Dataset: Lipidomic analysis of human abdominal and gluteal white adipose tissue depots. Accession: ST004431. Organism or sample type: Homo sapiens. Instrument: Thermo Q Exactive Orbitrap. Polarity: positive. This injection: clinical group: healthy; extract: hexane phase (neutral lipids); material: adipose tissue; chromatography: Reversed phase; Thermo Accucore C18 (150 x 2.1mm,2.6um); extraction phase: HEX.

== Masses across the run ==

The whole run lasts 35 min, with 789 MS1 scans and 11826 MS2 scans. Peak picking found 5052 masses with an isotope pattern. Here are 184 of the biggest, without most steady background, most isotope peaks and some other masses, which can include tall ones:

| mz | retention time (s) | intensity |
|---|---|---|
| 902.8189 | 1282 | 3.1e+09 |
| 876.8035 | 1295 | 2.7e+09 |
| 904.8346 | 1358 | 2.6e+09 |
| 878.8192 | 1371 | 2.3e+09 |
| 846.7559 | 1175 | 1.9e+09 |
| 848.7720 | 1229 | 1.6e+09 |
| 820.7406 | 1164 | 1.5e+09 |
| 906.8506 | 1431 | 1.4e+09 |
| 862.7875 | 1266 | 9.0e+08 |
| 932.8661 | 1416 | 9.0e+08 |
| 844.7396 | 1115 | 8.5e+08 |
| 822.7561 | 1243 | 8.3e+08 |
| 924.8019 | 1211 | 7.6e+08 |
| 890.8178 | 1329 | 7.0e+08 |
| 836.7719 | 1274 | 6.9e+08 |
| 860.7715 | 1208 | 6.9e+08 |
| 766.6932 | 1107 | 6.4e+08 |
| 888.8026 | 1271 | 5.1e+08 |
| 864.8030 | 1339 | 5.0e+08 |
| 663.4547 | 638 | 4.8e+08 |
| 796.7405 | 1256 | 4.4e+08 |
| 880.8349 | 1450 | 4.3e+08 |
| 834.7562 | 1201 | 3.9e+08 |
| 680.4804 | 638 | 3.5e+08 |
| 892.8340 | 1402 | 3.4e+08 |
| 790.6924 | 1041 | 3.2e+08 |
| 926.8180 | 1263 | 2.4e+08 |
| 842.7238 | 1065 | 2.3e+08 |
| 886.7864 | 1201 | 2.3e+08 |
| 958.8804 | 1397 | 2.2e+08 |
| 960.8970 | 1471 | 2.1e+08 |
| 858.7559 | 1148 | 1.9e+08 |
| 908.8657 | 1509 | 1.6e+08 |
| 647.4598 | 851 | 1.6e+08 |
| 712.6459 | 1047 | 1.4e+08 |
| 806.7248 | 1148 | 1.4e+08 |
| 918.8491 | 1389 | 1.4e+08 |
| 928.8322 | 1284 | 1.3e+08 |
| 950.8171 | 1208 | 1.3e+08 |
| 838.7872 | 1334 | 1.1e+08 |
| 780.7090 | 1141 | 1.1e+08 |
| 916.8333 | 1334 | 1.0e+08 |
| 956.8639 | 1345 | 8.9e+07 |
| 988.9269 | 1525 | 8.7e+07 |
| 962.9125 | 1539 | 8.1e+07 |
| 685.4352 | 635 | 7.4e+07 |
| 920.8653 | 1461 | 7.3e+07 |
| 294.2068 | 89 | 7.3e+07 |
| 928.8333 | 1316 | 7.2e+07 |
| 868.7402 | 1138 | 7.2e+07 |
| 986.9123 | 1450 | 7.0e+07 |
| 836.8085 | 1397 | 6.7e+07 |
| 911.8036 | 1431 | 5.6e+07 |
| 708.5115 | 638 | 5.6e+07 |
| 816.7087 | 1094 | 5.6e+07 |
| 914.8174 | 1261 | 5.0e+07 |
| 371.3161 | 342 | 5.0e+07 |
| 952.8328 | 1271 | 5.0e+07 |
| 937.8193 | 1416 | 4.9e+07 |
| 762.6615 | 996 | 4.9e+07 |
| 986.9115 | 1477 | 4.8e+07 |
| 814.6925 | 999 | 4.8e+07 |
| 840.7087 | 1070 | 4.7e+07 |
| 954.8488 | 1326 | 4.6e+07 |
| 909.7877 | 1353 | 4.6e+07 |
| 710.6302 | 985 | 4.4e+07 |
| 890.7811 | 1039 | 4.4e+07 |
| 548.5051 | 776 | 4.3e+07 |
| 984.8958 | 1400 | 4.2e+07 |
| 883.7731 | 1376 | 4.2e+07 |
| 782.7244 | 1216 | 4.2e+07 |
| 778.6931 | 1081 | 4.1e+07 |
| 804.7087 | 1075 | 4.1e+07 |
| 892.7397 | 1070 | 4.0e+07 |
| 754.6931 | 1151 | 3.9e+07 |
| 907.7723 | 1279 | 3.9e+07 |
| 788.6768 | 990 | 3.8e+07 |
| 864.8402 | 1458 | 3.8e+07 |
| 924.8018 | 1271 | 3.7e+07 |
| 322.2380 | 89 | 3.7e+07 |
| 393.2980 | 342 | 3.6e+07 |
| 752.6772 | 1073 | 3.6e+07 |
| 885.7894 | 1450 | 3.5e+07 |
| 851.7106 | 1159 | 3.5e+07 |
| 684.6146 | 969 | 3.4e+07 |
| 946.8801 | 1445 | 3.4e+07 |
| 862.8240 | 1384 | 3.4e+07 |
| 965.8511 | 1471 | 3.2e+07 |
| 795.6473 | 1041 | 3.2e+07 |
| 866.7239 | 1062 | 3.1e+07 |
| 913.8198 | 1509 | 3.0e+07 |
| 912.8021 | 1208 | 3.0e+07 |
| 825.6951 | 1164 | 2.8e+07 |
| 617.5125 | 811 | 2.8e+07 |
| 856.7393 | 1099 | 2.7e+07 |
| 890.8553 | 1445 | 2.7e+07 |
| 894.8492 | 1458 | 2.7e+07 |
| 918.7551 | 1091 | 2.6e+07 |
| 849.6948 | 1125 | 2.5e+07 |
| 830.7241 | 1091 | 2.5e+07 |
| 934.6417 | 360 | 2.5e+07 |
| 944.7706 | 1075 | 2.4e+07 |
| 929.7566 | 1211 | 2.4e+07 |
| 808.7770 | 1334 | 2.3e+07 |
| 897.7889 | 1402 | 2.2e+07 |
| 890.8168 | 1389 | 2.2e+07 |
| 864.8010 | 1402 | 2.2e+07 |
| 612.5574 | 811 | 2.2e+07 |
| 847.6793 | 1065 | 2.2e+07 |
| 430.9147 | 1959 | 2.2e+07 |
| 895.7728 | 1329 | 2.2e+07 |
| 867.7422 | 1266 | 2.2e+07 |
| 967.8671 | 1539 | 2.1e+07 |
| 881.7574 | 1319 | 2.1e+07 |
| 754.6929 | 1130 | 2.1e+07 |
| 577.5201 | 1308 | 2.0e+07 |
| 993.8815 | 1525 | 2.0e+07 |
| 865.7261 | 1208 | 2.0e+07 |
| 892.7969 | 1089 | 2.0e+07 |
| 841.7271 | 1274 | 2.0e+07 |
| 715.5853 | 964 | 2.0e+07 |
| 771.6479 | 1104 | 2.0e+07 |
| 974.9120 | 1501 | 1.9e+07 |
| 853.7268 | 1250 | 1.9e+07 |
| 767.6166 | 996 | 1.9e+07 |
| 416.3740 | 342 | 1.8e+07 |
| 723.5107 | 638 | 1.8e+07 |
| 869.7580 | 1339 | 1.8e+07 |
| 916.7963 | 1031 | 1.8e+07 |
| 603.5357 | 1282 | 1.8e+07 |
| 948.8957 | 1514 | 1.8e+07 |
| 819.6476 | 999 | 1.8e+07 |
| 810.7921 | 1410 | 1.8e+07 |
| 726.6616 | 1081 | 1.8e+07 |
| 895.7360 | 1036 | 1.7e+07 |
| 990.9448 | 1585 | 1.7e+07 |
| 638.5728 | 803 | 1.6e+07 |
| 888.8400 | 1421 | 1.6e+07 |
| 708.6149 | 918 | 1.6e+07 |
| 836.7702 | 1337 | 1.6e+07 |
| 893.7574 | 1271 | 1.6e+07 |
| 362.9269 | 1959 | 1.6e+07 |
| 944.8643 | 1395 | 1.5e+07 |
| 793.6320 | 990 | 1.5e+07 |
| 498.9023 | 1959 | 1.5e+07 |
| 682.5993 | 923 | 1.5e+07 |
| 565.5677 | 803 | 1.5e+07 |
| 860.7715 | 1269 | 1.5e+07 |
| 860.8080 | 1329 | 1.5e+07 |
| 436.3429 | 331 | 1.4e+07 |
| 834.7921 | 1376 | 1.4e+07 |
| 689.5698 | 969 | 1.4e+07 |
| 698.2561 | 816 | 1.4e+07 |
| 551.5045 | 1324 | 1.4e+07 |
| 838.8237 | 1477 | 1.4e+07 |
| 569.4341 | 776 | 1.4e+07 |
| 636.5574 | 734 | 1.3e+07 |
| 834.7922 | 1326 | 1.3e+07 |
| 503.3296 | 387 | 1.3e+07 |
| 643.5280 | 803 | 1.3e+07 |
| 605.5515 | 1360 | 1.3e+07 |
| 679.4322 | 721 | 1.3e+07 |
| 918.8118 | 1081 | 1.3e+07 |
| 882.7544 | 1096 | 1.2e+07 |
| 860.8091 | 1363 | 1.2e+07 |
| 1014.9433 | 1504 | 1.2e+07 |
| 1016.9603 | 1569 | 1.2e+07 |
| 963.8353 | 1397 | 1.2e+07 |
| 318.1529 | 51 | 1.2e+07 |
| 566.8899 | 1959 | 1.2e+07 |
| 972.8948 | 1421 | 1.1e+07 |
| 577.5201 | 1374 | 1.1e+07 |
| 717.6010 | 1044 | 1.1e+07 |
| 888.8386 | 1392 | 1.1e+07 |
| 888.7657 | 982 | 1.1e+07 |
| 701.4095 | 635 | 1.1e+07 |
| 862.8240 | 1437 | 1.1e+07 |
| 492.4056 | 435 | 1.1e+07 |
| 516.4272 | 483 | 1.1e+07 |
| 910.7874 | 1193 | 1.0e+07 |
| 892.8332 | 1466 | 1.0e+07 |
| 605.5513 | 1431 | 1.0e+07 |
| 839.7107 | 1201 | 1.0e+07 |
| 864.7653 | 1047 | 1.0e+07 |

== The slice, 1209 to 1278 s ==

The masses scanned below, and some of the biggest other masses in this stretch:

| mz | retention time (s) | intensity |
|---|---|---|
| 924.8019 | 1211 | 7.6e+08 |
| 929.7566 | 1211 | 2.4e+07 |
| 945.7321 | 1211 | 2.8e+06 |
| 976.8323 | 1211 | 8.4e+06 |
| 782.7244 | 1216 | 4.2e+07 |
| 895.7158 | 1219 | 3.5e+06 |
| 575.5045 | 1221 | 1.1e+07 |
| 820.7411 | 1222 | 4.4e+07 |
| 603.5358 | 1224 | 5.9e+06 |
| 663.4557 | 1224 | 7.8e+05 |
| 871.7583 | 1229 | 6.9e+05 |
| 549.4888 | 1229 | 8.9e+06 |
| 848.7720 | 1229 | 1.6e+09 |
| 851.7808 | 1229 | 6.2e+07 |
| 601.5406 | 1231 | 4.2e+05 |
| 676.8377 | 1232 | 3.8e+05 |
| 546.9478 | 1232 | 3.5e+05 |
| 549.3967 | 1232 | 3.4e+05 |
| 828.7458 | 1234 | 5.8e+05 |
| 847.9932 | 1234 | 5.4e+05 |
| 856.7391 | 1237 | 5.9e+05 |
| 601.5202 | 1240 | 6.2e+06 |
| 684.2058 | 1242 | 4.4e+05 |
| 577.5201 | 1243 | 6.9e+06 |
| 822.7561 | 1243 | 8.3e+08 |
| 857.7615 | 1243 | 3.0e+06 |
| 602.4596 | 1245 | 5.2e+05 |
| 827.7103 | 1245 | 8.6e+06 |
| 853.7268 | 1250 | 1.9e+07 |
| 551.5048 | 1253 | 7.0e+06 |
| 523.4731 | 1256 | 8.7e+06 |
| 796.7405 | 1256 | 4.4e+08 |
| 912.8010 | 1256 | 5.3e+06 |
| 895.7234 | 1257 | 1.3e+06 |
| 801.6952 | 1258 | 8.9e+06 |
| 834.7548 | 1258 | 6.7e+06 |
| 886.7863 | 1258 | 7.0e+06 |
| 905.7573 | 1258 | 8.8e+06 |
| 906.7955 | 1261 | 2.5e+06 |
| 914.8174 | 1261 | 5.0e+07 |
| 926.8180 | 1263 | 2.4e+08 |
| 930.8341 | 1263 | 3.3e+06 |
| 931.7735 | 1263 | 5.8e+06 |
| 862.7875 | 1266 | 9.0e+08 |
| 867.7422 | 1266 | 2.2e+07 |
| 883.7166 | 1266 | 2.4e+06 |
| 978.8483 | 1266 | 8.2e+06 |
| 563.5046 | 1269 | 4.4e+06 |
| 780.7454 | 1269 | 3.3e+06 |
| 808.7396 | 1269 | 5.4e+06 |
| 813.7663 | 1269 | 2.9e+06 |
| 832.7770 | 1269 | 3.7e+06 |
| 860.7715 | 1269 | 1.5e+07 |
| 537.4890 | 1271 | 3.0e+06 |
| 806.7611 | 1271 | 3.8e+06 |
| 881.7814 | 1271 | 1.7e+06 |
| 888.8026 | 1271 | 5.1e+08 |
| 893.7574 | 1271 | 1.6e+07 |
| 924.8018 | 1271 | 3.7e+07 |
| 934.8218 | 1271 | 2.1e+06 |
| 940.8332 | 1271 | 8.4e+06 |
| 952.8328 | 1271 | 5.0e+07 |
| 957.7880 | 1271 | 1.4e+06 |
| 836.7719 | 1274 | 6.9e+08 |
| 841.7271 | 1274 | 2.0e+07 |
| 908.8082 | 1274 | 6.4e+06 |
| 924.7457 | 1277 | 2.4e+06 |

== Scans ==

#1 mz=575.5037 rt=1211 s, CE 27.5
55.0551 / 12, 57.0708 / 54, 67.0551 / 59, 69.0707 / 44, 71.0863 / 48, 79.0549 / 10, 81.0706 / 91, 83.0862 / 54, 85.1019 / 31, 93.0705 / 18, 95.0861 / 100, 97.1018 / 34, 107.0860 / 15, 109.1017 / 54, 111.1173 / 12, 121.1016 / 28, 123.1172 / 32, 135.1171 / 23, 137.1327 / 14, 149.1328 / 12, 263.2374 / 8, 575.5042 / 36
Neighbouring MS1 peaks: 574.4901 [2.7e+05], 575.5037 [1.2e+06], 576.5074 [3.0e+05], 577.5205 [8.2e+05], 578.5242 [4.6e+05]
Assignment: The ion is C37H67O4+. (p = 1.00).
Peak assignments:
- m/z 575.5042 C37H67O4+ precursor
- m/z 263.2374 C18H31O+
- m/z 111.1173 C8H15+
- m/z 109.1017 C8H13+
- m/z 107.0860 C8H11+
- m/z 97.1018 C7H13+
- m/z 95.0861 C7H11+
- m/z 93.0705 C7H9+
- m/z 85.1019 C6H13+
- m/z 83.0862 C6H11+
- m/z 81.0706 C6H9+
- m/z 79.0549 C6H7+
- m/z 71.0863 C5H11+
- m/z 69.0707 C5H9+
- m/z 67.0551 C5H7+
- m/z 57.0708 C4H9+
- m/z 55.0551 C4H7+

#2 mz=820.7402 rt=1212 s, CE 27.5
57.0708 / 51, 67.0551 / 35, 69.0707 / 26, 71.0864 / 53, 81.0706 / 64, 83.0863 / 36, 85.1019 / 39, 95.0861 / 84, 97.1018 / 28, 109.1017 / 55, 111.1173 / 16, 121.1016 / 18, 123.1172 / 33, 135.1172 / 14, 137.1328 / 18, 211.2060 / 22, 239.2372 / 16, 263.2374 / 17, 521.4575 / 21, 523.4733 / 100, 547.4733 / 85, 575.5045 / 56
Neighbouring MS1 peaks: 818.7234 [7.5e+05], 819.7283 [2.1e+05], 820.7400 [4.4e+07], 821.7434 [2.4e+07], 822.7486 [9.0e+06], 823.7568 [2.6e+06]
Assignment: Level 3: TG 48:2 | C51H94O6 | [M+NH4]+.
Peak assignments:
- m/z 575.5045 C37H67O4+
- m/z 547.4733 C35H63O4+
- m/z 523.4733 C33H63O4+
- m/z 521.4575 C33H61O4+
- m/z 263.2374 C18H31O+
- m/z 239.2372 C16H31O+
- m/z 211.2060 C14H27O+
- m/z 111.1173 C8H15+
- m/z 109.1017 C8H13+
- m/z 97.1018 C7H13+
- m/z 95.0861 C7H11+
- m/z 85.1019 C6H13+
- m/z 83.0863 C6H11+
- m/z 81.0706 C6H9+
- m/z 71.0864 C5H11+
- m/z 69.0707 C5H9+
- m/z 67.0551 C5H7+
- m/z 57.0708 C4H9+

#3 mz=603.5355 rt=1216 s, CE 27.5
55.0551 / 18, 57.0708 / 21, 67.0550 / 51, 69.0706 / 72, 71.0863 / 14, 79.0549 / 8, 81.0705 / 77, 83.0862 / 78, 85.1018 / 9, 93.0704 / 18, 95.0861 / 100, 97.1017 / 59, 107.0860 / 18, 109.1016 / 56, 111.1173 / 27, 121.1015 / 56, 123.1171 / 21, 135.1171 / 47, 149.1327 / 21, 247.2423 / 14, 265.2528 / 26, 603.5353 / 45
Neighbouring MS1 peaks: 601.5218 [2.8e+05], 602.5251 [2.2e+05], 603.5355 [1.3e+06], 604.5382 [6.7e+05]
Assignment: The ion is C39H71O4+. (p = 1.00). Class: Glycerolipids.
Peak assignments:
- m/z 603.5353 C39H71O4+ precursor
- m/z 111.1173 C8H15+
- m/z 109.1016 C8H13+
- m/z 107.0860 C8H11+
- m/z 97.1017 C7H13+
- m/z 95.0861 C7H11+
- m/z 93.0704 C7H9+
- m/z 85.1018 C6H13+
- m/z 83.0862 C6H11+
- m/z 81.0705 C6H9+
- m/z 79.0549 C6H7+
- m/z 71.0863 C5H11+
- m/z 69.0706 C5H9+
- m/z 67.0550 C5H7+
- m/z 57.0708 C4H9+
- m/z 55.0551 C4H7+

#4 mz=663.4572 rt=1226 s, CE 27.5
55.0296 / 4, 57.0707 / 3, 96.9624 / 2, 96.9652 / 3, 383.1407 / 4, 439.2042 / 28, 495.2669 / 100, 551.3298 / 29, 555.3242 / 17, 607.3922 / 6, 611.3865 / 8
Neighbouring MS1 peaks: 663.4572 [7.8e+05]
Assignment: Likely Tris(2,4-di-tert-butylphenyl)phosphate, CC(C)(C)c1ccc(OP(=O)(Oc2ccc(C(C)(C)C)cc2C(C)(C)C)Oc2ccc(C(C)(C)C)cc2C(C)(C)C)c(C(C)(C)C)c1 (C42H63O4P, [M+H]+). (p = 0.76). Class: Organic phosphoric acids and derivatives.
Chance of each structure for C42H63O4P [M+H]+:
- Tris(2,4-di-tert-butylphenyl)phosphate, CC(C)(C)c1ccc(OP(=O)(Oc2ccc(C(C)(C)C)cc2C(C)(C)C)Oc2ccc(C(C)(C)C)cc2C(C)(C)C)c(C(C)(C)C)c1 (0.76)
- tris(3,5-ditert-butylphenyl) phosphate, CC(C)(C)c1cc(OP(=O)(Oc2cc(C(C)(C)C)cc(C(C)(C)C)c2)Oc2cc(C(C)(C)C)cc(C(C)(C)C)c2)cc(C(C)(C)C)c1 (0.04)
- something else (0.20)
Peak assignments:
- m/z 607.3922 C38H56O4P+ (loss of C4H8)
- m/z 551.3298 C34H48O4P+
- m/z 495.2669 C30H40O4P+
- m/z 439.2042 C26H32O4P+

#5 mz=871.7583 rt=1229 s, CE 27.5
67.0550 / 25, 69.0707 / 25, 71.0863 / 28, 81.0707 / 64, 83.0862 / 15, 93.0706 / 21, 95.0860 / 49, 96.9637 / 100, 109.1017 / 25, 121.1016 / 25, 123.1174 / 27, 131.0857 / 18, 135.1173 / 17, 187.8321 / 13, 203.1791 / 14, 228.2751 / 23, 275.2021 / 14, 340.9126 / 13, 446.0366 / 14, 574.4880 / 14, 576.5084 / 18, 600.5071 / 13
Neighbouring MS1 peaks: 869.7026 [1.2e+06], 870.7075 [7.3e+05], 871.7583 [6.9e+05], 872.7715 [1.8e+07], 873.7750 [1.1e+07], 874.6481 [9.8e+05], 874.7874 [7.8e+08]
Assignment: The ion is C55H100NO6+. The selected precursor is its M+1 isotope peak. (p = 0.95)

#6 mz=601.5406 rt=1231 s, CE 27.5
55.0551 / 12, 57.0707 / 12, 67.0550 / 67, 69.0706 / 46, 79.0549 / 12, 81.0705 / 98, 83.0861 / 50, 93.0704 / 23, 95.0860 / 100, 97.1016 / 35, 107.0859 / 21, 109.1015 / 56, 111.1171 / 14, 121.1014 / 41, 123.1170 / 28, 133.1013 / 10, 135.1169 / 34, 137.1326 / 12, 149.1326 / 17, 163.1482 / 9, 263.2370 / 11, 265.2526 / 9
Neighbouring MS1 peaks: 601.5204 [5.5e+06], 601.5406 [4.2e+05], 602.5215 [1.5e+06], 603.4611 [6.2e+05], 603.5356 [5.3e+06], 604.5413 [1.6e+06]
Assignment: The ion is C36H73O6+. (p = 0.99).
Peak assignments:
- m/z 163.1482 C12H19+
- m/z 133.1013 C10H13+
- m/z 111.1171 C8H15+
- m/z 109.1015 C8H13+
- m/z 107.0859 C8H11+
- m/z 97.1016 C7H13+
- m/z 95.0860 C7H11+
- m/z 93.0704 C7H9+
- m/z 83.0861 C6H11+
- m/z 81.0705 C6H9+
- m/z 79.0549 C6H7+
- m/z 69.0706 C5H9+
- m/z 67.0550 C5H7+
- m/z 57.0707 C4H9+
- m/z 55.0551 C4H7+

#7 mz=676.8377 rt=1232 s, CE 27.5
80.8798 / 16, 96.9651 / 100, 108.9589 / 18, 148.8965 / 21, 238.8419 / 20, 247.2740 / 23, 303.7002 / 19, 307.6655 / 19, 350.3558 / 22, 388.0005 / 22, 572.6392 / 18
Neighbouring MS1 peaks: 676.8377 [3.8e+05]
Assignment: Reads as inorganic or metal-containing ion. (p = 0.65)

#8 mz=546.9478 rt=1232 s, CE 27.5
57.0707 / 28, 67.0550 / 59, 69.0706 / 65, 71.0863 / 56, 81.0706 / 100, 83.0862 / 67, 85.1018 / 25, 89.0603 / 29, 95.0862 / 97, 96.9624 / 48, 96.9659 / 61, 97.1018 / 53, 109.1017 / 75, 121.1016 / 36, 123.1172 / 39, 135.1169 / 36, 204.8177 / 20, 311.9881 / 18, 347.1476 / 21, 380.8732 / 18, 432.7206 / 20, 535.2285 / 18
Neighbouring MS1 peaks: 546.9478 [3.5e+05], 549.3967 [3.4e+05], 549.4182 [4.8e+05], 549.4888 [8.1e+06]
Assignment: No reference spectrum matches. Formula: undetermined. By mass alone: 109.1017 C8H13+, 97.1018 C7H13+, 95.0862 C7H11+, 89.0603 C4H9O2+, 85.1018 C6H13+, 83.0862 C6H11+, 81.0706 C6H9+, 71.0863 C5H11+, 69.0706 C5H9+, 67.0550 C5H7+, 57.0707 C4H9+.

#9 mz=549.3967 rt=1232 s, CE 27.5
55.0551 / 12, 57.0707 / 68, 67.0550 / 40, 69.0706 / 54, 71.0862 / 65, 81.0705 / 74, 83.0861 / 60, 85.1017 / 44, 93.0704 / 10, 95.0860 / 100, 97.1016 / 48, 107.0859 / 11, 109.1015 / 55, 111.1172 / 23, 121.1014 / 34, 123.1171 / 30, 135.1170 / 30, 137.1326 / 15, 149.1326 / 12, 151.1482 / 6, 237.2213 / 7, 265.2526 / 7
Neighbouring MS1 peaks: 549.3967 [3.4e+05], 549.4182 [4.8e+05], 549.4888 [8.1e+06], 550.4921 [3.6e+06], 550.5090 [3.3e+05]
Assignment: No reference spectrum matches. Ranked ion formulas (unconfirmed): C36H53O4+, score 0.19. By mass alone: 111.1172 C8H15+, 109.1015 C8H13+, 107.0859 C8H11+, 97.1016 C7H13+, 95.0860 C7H11+, 93.0704 C7H9+, 85.1017 C6H13+, 83.0861 C6H11+, 81.0705 C6H9+, 71.0862 C5H11+, 69.0706 C5H9+, 67.0550 C5H7+, 57.0707 C4H9+, 55.0551 C4H7+. The spectrum may be mixed.

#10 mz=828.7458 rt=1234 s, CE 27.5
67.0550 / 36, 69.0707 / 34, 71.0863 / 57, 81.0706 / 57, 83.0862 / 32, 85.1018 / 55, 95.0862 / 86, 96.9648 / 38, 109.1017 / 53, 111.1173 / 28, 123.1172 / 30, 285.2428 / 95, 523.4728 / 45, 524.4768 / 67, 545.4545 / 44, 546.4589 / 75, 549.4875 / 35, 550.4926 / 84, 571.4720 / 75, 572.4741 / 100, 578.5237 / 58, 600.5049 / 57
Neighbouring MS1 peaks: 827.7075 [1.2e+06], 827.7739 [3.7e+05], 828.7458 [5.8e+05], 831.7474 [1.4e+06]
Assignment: Best ion formula, uncertain: C53H98NO5+. This ion alone may not settle the call. (p = 0.77).
Peak assignments:
- m/z 523.4728 C33H63O4+
- m/z 285.2428 C17H33O3+
- m/z 111.1173 C8H15+
- m/z 109.1017 C8H13+
- m/z 95.0862 C7H11+
- m/z 85.1018 C6H13+
- m/z 83.0862 C6H11+
- m/z 81.0706 C6H9+
- m/z 71.0863 C5H11+
- m/z 69.0707 C5H9+
- m/z 67.0550 C5H7+

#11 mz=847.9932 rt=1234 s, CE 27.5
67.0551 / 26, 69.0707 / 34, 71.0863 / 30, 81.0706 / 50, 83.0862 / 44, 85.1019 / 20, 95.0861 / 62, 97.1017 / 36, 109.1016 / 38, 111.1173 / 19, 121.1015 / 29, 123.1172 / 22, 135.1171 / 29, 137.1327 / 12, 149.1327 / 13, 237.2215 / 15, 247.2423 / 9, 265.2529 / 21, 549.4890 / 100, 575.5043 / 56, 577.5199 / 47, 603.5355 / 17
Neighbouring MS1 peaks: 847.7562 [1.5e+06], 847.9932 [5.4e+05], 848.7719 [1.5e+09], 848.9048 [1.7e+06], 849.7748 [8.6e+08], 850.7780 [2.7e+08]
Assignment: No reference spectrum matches. Formula: undetermined. By mass alone: 111.1173 C8H15+, 109.1016 C8H13+, 97.1017 C7H13+, 95.0861 C7H11+, 85.1019 C6H13+, 83.0862 C6H11+, 81.0706 C6H9+, 71.0863 C5H11+, 69.0707 C5H9+, 67.0551 C5H7+. The spectrum may be mixed.

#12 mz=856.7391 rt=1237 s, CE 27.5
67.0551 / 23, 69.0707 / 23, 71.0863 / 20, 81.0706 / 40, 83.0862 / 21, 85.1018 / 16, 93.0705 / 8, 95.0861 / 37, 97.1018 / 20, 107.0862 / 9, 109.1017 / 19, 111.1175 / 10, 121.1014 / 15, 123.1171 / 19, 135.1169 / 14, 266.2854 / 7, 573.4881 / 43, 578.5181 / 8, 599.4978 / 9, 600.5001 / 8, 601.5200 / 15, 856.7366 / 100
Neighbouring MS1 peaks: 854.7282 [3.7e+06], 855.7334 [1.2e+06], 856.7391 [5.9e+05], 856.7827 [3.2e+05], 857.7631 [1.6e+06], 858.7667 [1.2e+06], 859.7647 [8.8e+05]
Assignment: The ion is C52H99NNaO6+. This ion alone may not settle the call. (p = 0.96).
Peak assignments:
- m/z 856.7366 C52H99NNaO6+ precursor
- m/z 600.5001 C36H67NNaO4+
- m/z 578.5181 C36H68NO4+
- m/z 573.4881 C35H66NaO4+
- m/z 266.2854 C18H36N+
- m/z 111.1175 C8H15+
- m/z 109.1017 C8H13+
- m/z 107.0862 C8H11+
- m/z 97.1018 C7H13+
- m/z 95.0861 C7H11+
- m/z 93.0705 C7H9+
- m/z 85.1018 C6H13+
- m/z 83.0862 C6H11+
- m/z 81.0706 C6H9+
- m/z 71.0863 C5H11+
- m/z 69.0707 C5H9+
- m/z 67.0551 C5H7+

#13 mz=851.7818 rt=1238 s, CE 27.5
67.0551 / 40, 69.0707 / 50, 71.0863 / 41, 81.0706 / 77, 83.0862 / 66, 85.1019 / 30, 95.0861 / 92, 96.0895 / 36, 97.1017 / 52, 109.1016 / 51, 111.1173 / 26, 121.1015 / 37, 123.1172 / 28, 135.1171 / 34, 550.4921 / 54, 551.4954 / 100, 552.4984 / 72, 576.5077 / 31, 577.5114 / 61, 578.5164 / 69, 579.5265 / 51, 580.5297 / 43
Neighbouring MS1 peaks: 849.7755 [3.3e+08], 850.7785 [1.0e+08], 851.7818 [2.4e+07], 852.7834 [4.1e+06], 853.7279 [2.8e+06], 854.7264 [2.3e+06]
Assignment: The ion is C52H103N2O6+. This ion alone may not settle the call. (p = 0.98).
Peak assignments:
- m/z 578.5164 C36H68NO4+
- m/z 577.5114 C36H67NO4+•
- m/z 111.1173 C8H15+
- m/z 109.1016 C8H13+
- m/z 97.1017 C7H13+
- m/z 95.0861 C7H11+
- m/z 85.1019 C6H13+
- m/z 83.0862 C6H11+
- m/z 81.0706 C6H9+
- m/z 71.0863 C5H11+
- m/z 69.0707 C5H9+
- m/z 67.0551 C5H7+

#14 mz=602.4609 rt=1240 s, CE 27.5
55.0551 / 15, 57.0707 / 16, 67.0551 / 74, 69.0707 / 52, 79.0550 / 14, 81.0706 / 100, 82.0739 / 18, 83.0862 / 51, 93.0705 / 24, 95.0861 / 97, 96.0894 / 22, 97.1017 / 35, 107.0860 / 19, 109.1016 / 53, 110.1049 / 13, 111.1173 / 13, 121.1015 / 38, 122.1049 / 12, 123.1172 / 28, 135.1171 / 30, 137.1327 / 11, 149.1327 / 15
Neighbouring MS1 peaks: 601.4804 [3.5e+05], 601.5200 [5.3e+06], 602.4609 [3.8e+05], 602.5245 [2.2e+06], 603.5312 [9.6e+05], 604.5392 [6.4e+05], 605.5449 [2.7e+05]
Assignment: Ion C33H64NO8+, likely [M+NH4]+ of C33H60O8; structure open. (p = 0.74) The spectrum may be mixed.
Peak assignments:
- m/z 111.1173 C8H15+
- m/z 109.1016 C8H13+
- m/z 107.0860 C8H11+
- m/z 97.1017 C7H13+
- m/z 95.0861 C7H11+
- m/z 93.0705 C7H9+
- m/z 83.0862 C6H11+
- m/z 81.0706 C6H9+
- m/z 79.0550 C6H7+
- m/z 69.0707 C5H9+
- m/z 67.0551 C5H7+
- m/z 57.0707 C4H9+
- m/z 55.0551 C4H7+

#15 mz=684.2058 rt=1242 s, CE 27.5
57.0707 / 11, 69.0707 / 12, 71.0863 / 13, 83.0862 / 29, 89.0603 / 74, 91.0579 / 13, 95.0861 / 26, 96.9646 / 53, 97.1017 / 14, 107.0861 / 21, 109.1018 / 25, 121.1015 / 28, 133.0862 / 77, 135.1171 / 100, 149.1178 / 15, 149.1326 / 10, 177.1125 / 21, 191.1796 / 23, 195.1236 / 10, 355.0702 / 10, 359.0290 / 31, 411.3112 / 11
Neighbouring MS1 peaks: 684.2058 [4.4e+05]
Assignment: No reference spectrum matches. Formula: undetermined. By mass alone: 109.1018 C8H13+, 107.0861 C8H11+, 97.1017 C7H13+, 95.0861 C7H11+, 89.0603 C4H9O2+, 83.0862 C6H11+, 71.0863 C5H11+, 69.0707 C5H9+, 57.0707 C4H9+.

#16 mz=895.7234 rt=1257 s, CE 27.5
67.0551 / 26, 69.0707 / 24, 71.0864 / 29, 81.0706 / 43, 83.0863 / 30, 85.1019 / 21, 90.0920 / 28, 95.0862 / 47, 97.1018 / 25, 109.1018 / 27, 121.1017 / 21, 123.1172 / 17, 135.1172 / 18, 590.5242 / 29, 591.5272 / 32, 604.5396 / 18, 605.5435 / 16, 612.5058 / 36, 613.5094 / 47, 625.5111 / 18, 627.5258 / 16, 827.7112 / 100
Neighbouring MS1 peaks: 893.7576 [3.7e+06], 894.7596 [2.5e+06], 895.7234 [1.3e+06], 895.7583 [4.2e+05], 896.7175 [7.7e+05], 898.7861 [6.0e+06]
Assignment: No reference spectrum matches. Formula: undetermined. By mass alone: 109.1018 C8H13+, 97.1018 C7H13+, 95.0862 C7H11+, 90.0920 C4H12NO+, 85.1019 C6H13+, 83.0863 C6H11+, 81.0706 C6H9+, 71.0864 C5H11+, 69.0707 C5H9+, 67.0551 C5H7+.

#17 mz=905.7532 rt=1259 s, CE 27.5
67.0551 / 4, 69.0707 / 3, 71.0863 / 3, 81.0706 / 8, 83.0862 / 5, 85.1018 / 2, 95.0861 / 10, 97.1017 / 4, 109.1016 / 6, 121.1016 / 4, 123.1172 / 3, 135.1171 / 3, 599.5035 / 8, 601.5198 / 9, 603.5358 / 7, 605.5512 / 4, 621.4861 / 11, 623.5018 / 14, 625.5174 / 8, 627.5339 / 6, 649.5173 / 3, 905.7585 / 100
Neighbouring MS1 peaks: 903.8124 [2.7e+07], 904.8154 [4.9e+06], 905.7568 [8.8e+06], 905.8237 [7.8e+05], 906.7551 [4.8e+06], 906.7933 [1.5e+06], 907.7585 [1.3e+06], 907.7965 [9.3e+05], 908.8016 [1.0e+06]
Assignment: Best ion formula, uncertain: C57H102NaO6+.
Peak assignments:
- m/z 905.7585 C57H102NaO6+ precursor
- m/z 627.5339 C39H72NaO4+
- m/z 625.5174 C39H70NaO4+
- m/z 623.5018 C39H68NaO4+
- m/z 621.4861 C39H66NaO4+
- m/z 599.5035 C37H68NaO4+
- m/z 109.1016 C8H13+
- m/z 97.1017 C7H13+
- m/z 95.0861 C7H11+
- m/z 85.1018 C6H13+
- m/z 83.0862 C6H11+
- m/z 81.0706 C6H9+
- m/z 71.0863 C5H11+
- m/z 69.0707 C5H9+
- m/z 67.0551 C5H7+

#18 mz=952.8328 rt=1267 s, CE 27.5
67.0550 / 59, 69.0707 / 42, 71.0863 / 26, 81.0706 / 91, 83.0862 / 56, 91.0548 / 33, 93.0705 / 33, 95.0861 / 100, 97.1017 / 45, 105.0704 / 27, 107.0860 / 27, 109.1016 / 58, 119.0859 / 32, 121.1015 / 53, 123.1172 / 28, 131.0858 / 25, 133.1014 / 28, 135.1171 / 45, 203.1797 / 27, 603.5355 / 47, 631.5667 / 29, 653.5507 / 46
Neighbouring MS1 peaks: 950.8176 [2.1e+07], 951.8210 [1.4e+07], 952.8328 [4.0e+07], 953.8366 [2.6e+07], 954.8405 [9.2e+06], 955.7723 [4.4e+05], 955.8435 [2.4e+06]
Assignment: [M+NH4]+ of TG 58:6, C61H106O6 (rule-based lipid annotation).
Peak assignments:
- m/z 603.5355 C39H71O4+
- m/z 203.1797 C15H23+
- m/z 133.1014 C10H13+
- m/z 131.0858 C10H11+
- m/z 119.0859 C9H11+
- m/z 109.1016 C8H13+
- m/z 107.0860 C8H11+
- m/z 105.0704 C8H9+
- m/z 97.1017 C7H13+
- m/z 95.0861 C7H11+
- m/z 93.0705 C7H9+
- m/z 91.0548 C7H7+
- m/z 83.0862 C6H11+
- m/z 81.0706 C6H9+
- m/z 71.0863 C5H11+
- m/z 69.0707 C5H9+
- m/z 67.0550 C5H7+

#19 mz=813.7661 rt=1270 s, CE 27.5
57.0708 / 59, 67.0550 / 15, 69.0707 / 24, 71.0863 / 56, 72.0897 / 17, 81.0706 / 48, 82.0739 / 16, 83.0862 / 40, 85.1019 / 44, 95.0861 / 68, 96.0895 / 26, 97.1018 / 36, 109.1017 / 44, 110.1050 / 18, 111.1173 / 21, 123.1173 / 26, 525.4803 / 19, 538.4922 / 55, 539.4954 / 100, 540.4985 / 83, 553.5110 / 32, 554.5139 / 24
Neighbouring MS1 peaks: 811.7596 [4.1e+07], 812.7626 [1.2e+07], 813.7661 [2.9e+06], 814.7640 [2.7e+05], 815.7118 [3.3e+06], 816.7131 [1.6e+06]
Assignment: The ion is C49H101N2O6+. This ion alone may not settle the call. (p = 0.97).
Peak assignments:
- m/z 111.1173 C8H15+
- m/z 109.1017 C8H13+
- m/z 97.1018 C7H13+
- m/z 95.0861 C7H11+
- m/z 85.1019 C6H13+
- m/z 83.0862 C6H11+
- m/z 81.0706 C6H9+
- m/z 71.0863 C5H11+
- m/z 69.0707 C5H9+
- m/z 67.0550 C5H7+
- m/z 57.0708 C4H9+

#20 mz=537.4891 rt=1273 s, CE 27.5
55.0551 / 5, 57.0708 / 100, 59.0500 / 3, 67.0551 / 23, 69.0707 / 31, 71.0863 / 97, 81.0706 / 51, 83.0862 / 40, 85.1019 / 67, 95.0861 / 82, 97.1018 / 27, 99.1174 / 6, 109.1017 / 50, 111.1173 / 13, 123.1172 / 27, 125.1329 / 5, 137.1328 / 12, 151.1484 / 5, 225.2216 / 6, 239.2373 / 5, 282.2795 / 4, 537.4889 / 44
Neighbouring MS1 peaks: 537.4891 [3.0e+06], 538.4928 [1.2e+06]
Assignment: The ion is C34H65O4+. (p = 1.00). Class: Glycerolipids.
Peak assignments:
- m/z 537.4889 C34H65O4+ precursor
- m/z 239.2373 C16H31O+
- m/z 225.2216 C15H29O+
- m/z 151.1484 C11H19+
- m/z 125.1329 C9H17+
- m/z 111.1173 C8H15+
- m/z 109.1017 C8H13+
- m/z 99.1174 C7H15+
- m/z 97.1018 C7H13+
- m/z 95.0861 C7H11+
- m/z 85.1019 C6H13+
- m/z 83.0862 C6H11+
- m/z 81.0706 C6H9+
- m/z 71.0863 C5H11+
- m/z 69.0707 C5H9+
- m/z 67.0551 C5H7+
- m/z 57.0708 C4H9+
- m/z 55.0551 C4H7+

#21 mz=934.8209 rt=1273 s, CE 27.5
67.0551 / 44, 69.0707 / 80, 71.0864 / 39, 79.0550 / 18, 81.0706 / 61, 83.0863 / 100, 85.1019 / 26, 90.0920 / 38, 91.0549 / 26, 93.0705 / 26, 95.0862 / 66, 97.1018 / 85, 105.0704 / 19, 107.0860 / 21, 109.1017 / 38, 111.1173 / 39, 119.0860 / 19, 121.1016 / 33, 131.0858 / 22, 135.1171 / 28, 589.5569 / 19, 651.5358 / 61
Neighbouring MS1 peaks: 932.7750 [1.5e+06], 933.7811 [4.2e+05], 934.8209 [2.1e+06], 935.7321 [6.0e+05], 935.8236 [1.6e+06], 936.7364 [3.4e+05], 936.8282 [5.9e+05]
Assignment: The ion is C61H108NO5+. This ion alone may not settle the call. (p = 0.98).
Peak assignments:
- m/z 651.5358 C43H71O4+
- m/z 589.5569 C39H73O3+
- m/z 131.0858 C10H11+
- m/z 119.0860 C9H11+
- m/z 111.1173 C8H15+
- m/z 109.1017 C8H13+
- m/z 107.0860 C8H11+
- m/z 105.0704 C8H9+
- m/z 97.1018 C7H13+
- m/z 95.0862 C7H11+
- m/z 93.0705 C7H9+
- m/z 91.0549 C7H7+
- m/z 90.0920 C4H12NO+
- m/z 85.1019 C6H13+
- m/z 83.0863 C6H11+
- m/z 81.0706 C6H9+
- m/z 79.0550 C6H7+
- m/z 71.0864 C5H11+
- m/z 69.0707 C5H9+
- m/z 67.0551 C5H7+

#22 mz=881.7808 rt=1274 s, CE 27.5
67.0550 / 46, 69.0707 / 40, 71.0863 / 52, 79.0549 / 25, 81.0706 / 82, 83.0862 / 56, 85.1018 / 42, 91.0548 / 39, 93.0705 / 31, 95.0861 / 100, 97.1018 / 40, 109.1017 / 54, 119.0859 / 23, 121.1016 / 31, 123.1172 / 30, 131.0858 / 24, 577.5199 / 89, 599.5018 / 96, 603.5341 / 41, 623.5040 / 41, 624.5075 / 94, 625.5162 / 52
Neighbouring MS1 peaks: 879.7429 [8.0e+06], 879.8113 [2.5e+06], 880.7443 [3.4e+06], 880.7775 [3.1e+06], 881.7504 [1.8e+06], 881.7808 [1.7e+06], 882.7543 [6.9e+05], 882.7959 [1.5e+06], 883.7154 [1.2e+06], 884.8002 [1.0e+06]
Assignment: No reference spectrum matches. Formula: undetermined. By mass alone: 131.0858 C10H11+, 119.0859 C9H11+, 109.1017 C8H13+, 97.1018 C7H13+, 95.0861 C7H11+, 93.0705 C7H9+, 91.0548 C7H7+, 85.1018 C6H13+, 83.0862 C6H11+, 81.0706 C6H9+, 79.0549 C6H7+, 71.0863 C5H11+, 69.0707 C5H9+, 67.0550 C5H7+. The spectrum may be mixed.

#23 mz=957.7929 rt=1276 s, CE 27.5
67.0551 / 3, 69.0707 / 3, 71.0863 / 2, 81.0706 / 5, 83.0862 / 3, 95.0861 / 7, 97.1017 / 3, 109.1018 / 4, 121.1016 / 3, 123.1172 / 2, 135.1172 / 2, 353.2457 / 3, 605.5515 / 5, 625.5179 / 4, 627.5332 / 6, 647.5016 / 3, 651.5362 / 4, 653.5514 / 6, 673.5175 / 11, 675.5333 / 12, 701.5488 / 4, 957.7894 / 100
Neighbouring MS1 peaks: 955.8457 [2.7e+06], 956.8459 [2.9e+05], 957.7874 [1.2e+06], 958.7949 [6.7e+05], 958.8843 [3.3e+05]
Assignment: Comes out with scan 18, and the two masses fit one molecule, C61H106O6, as [M+NH4]+ there and [M+Na]+ here. The ion is then C61H106NaO6+.
Peak assignments:
- m/z 957.7894 C61H106NaO6+ precursor
- m/z 701.5488 C45H74NaO4+
- m/z 675.5333 C43H72NaO4+
- m/z 673.5175 C43H70NaO4+
- m/z 627.5332 C39H72NaO4+
- m/z 625.5179 C39H70NaO4+
- m/z 353.2457 C22H34NaO2+
- m/z 109.1018 C8H13+
- m/z 97.1017 C7H13+
- m/z 95.0861 C7H11+
- m/z 83.0862 C6H11+
- m/z 81.0706 C6H9+
- m/z 71.0863 C5H11+
- m/z 69.0707 C5H9+
- m/z 67.0551 C5H7+

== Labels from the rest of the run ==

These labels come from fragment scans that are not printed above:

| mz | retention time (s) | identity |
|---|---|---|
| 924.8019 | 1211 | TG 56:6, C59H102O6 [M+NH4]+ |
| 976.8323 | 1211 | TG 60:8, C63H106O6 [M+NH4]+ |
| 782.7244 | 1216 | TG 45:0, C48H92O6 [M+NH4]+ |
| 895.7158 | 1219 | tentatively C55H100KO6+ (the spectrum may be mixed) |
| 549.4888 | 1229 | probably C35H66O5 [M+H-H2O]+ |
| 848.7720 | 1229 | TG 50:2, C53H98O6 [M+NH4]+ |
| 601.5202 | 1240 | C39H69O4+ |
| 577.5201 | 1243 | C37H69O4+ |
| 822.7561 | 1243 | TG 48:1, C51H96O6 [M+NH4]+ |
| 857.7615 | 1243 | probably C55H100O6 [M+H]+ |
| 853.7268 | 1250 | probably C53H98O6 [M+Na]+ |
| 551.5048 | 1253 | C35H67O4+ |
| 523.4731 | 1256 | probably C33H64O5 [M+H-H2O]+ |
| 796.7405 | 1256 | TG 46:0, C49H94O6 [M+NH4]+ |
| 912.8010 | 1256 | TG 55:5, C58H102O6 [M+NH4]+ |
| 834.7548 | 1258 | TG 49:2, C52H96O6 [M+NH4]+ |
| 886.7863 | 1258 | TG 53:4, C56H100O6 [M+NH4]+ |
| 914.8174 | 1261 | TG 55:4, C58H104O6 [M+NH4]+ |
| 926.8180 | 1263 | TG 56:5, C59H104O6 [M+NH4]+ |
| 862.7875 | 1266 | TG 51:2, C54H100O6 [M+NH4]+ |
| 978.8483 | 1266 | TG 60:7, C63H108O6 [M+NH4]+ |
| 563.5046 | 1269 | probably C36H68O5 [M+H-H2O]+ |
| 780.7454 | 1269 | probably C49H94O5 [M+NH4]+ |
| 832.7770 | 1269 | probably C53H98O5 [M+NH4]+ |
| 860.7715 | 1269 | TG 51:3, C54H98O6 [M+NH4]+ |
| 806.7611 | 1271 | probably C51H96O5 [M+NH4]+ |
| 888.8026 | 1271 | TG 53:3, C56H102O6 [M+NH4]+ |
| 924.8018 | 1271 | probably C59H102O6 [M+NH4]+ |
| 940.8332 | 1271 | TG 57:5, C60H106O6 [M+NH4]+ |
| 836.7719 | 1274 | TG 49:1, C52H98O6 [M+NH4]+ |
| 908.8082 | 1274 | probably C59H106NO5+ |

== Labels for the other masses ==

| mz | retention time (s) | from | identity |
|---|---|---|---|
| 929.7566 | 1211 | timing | probably [M+Na]+ of the molecule that gives 924.8019 (TG 56:6) |
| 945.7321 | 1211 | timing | probably [M+K]+ of the molecule that gives 924.8019 (TG 56:6) |
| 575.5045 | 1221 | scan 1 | C37H67O4+ |
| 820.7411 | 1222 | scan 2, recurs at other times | TG 48:2, C51H94O6 [M+NH4]+ (perhaps background, or a peak's tail) |
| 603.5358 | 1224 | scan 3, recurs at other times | C39H71O4+ (perhaps background, or a peak's tail) |
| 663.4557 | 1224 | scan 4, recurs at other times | likely Tris(2,4-di-tert-butylphenyl)phosphate, C42H63O4P [M+H]+, usually a lab contaminant (perhaps background, or a peak's tail) |
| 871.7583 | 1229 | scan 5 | perhaps an isotope peak of C55H100NO6+ |
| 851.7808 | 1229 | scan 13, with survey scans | probably an isotope peak of 848.7720, and not the ion that its scan alone suggests |
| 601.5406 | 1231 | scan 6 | C36H73O6+ |
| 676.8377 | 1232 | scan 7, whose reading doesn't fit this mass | unknown |
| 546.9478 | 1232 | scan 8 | unknown |
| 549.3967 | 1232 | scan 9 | unknown |
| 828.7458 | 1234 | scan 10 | tentatively C53H98NO5+ |
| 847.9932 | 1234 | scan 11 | unknown |
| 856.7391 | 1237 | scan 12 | probably C52H99NNaO6+ |
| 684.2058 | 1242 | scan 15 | unknown |
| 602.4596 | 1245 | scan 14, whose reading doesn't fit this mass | unknown |
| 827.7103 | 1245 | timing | probably [M+Na]+ of the molecule that gives 822.7561 (TG 48:1) |
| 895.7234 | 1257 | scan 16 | unknown |
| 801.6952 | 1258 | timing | probably [M+Na]+ of the molecule that gives 796.7405 (TG 46:0) |
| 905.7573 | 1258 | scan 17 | tentatively C57H102NaO6+ |
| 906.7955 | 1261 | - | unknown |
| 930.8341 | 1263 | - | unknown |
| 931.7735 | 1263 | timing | probably [M+Na]+ of the molecule that gives 926.8180 (TG 56:5) |
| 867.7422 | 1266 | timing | probably [M+Na]+ of the molecule that gives 862.7875 (TG 51:2) |
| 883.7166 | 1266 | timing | probably [M+K]+ of the molecule that gives 862.7875 (TG 51:2) |
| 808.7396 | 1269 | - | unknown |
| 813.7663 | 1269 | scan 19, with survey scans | probably an isotope peak of 810.7561, and not the ion that its scan alone suggests |
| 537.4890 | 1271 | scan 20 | C34H65O4+ |
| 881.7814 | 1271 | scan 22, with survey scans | probably an isotope peak of 880.7770 |
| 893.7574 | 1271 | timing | probably [M+Na]+ of the molecule that gives 888.8026 (TG 53:3) |
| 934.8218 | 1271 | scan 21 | probably C61H108NO5+ |
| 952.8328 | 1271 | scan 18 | TG 58:6, C61H106O6 [M+NH4]+ |
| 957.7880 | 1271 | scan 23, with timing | probably [M+Na]+ of the molecule that gives 952.8328 (TG 58:6) |
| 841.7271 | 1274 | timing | probably [M+Na]+ of the molecule that gives 836.7719 (TG 49:1) |
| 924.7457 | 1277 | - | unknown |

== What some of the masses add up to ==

- At 1211 s, 3 masses probably come from one molecule, TG 56:6 (C59H102O6): 924.8019 [M+NH4]+, 929.7566 [M+Na]+ and 945.7321 [M+K]+.
- At 1243 s, 2 masses probably come from one molecule, TG 48:1 (C51H96O6): 822.7561 [M+NH4]+ and 827.7103 [M+Na]+.
- At 1256 s, 2 masses probably come from one molecule, TG 46:0 (C49H94O6): 796.7405 [M+NH4]+ and 801.6952 [M+Na]+.
- At 1263 s, 2 masses probably come from one molecule, TG 56:5 (C59H104O6): 926.8180 [M+NH4]+ and 931.7735 [M+Na]+.
- At 1266 s, 3 masses probably come from one molecule, TG 51:2 (C54H100O6): 862.7875 [M+NH4]+, 867.7422 [M+Na]+ and 883.7166 [M+K]+.
- At 1271 s, 2 masses probably come from one molecule, TG 58:6 (C61H106O6): 952.8328 [M+NH4]+ and 957.7880 [M+Na]+.
- At 1271 s, 2 masses probably come from one molecule, TG 53:3 (C56H102O6): 888.8026 [M+NH4]+ and 893.7574 [M+Na]+.
- At 1274 s, 2 masses probably come from one molecule, TG 49:1 (C52H98O6): 836.7719 [M+NH4]+ and 841.7271 [M+Na]+.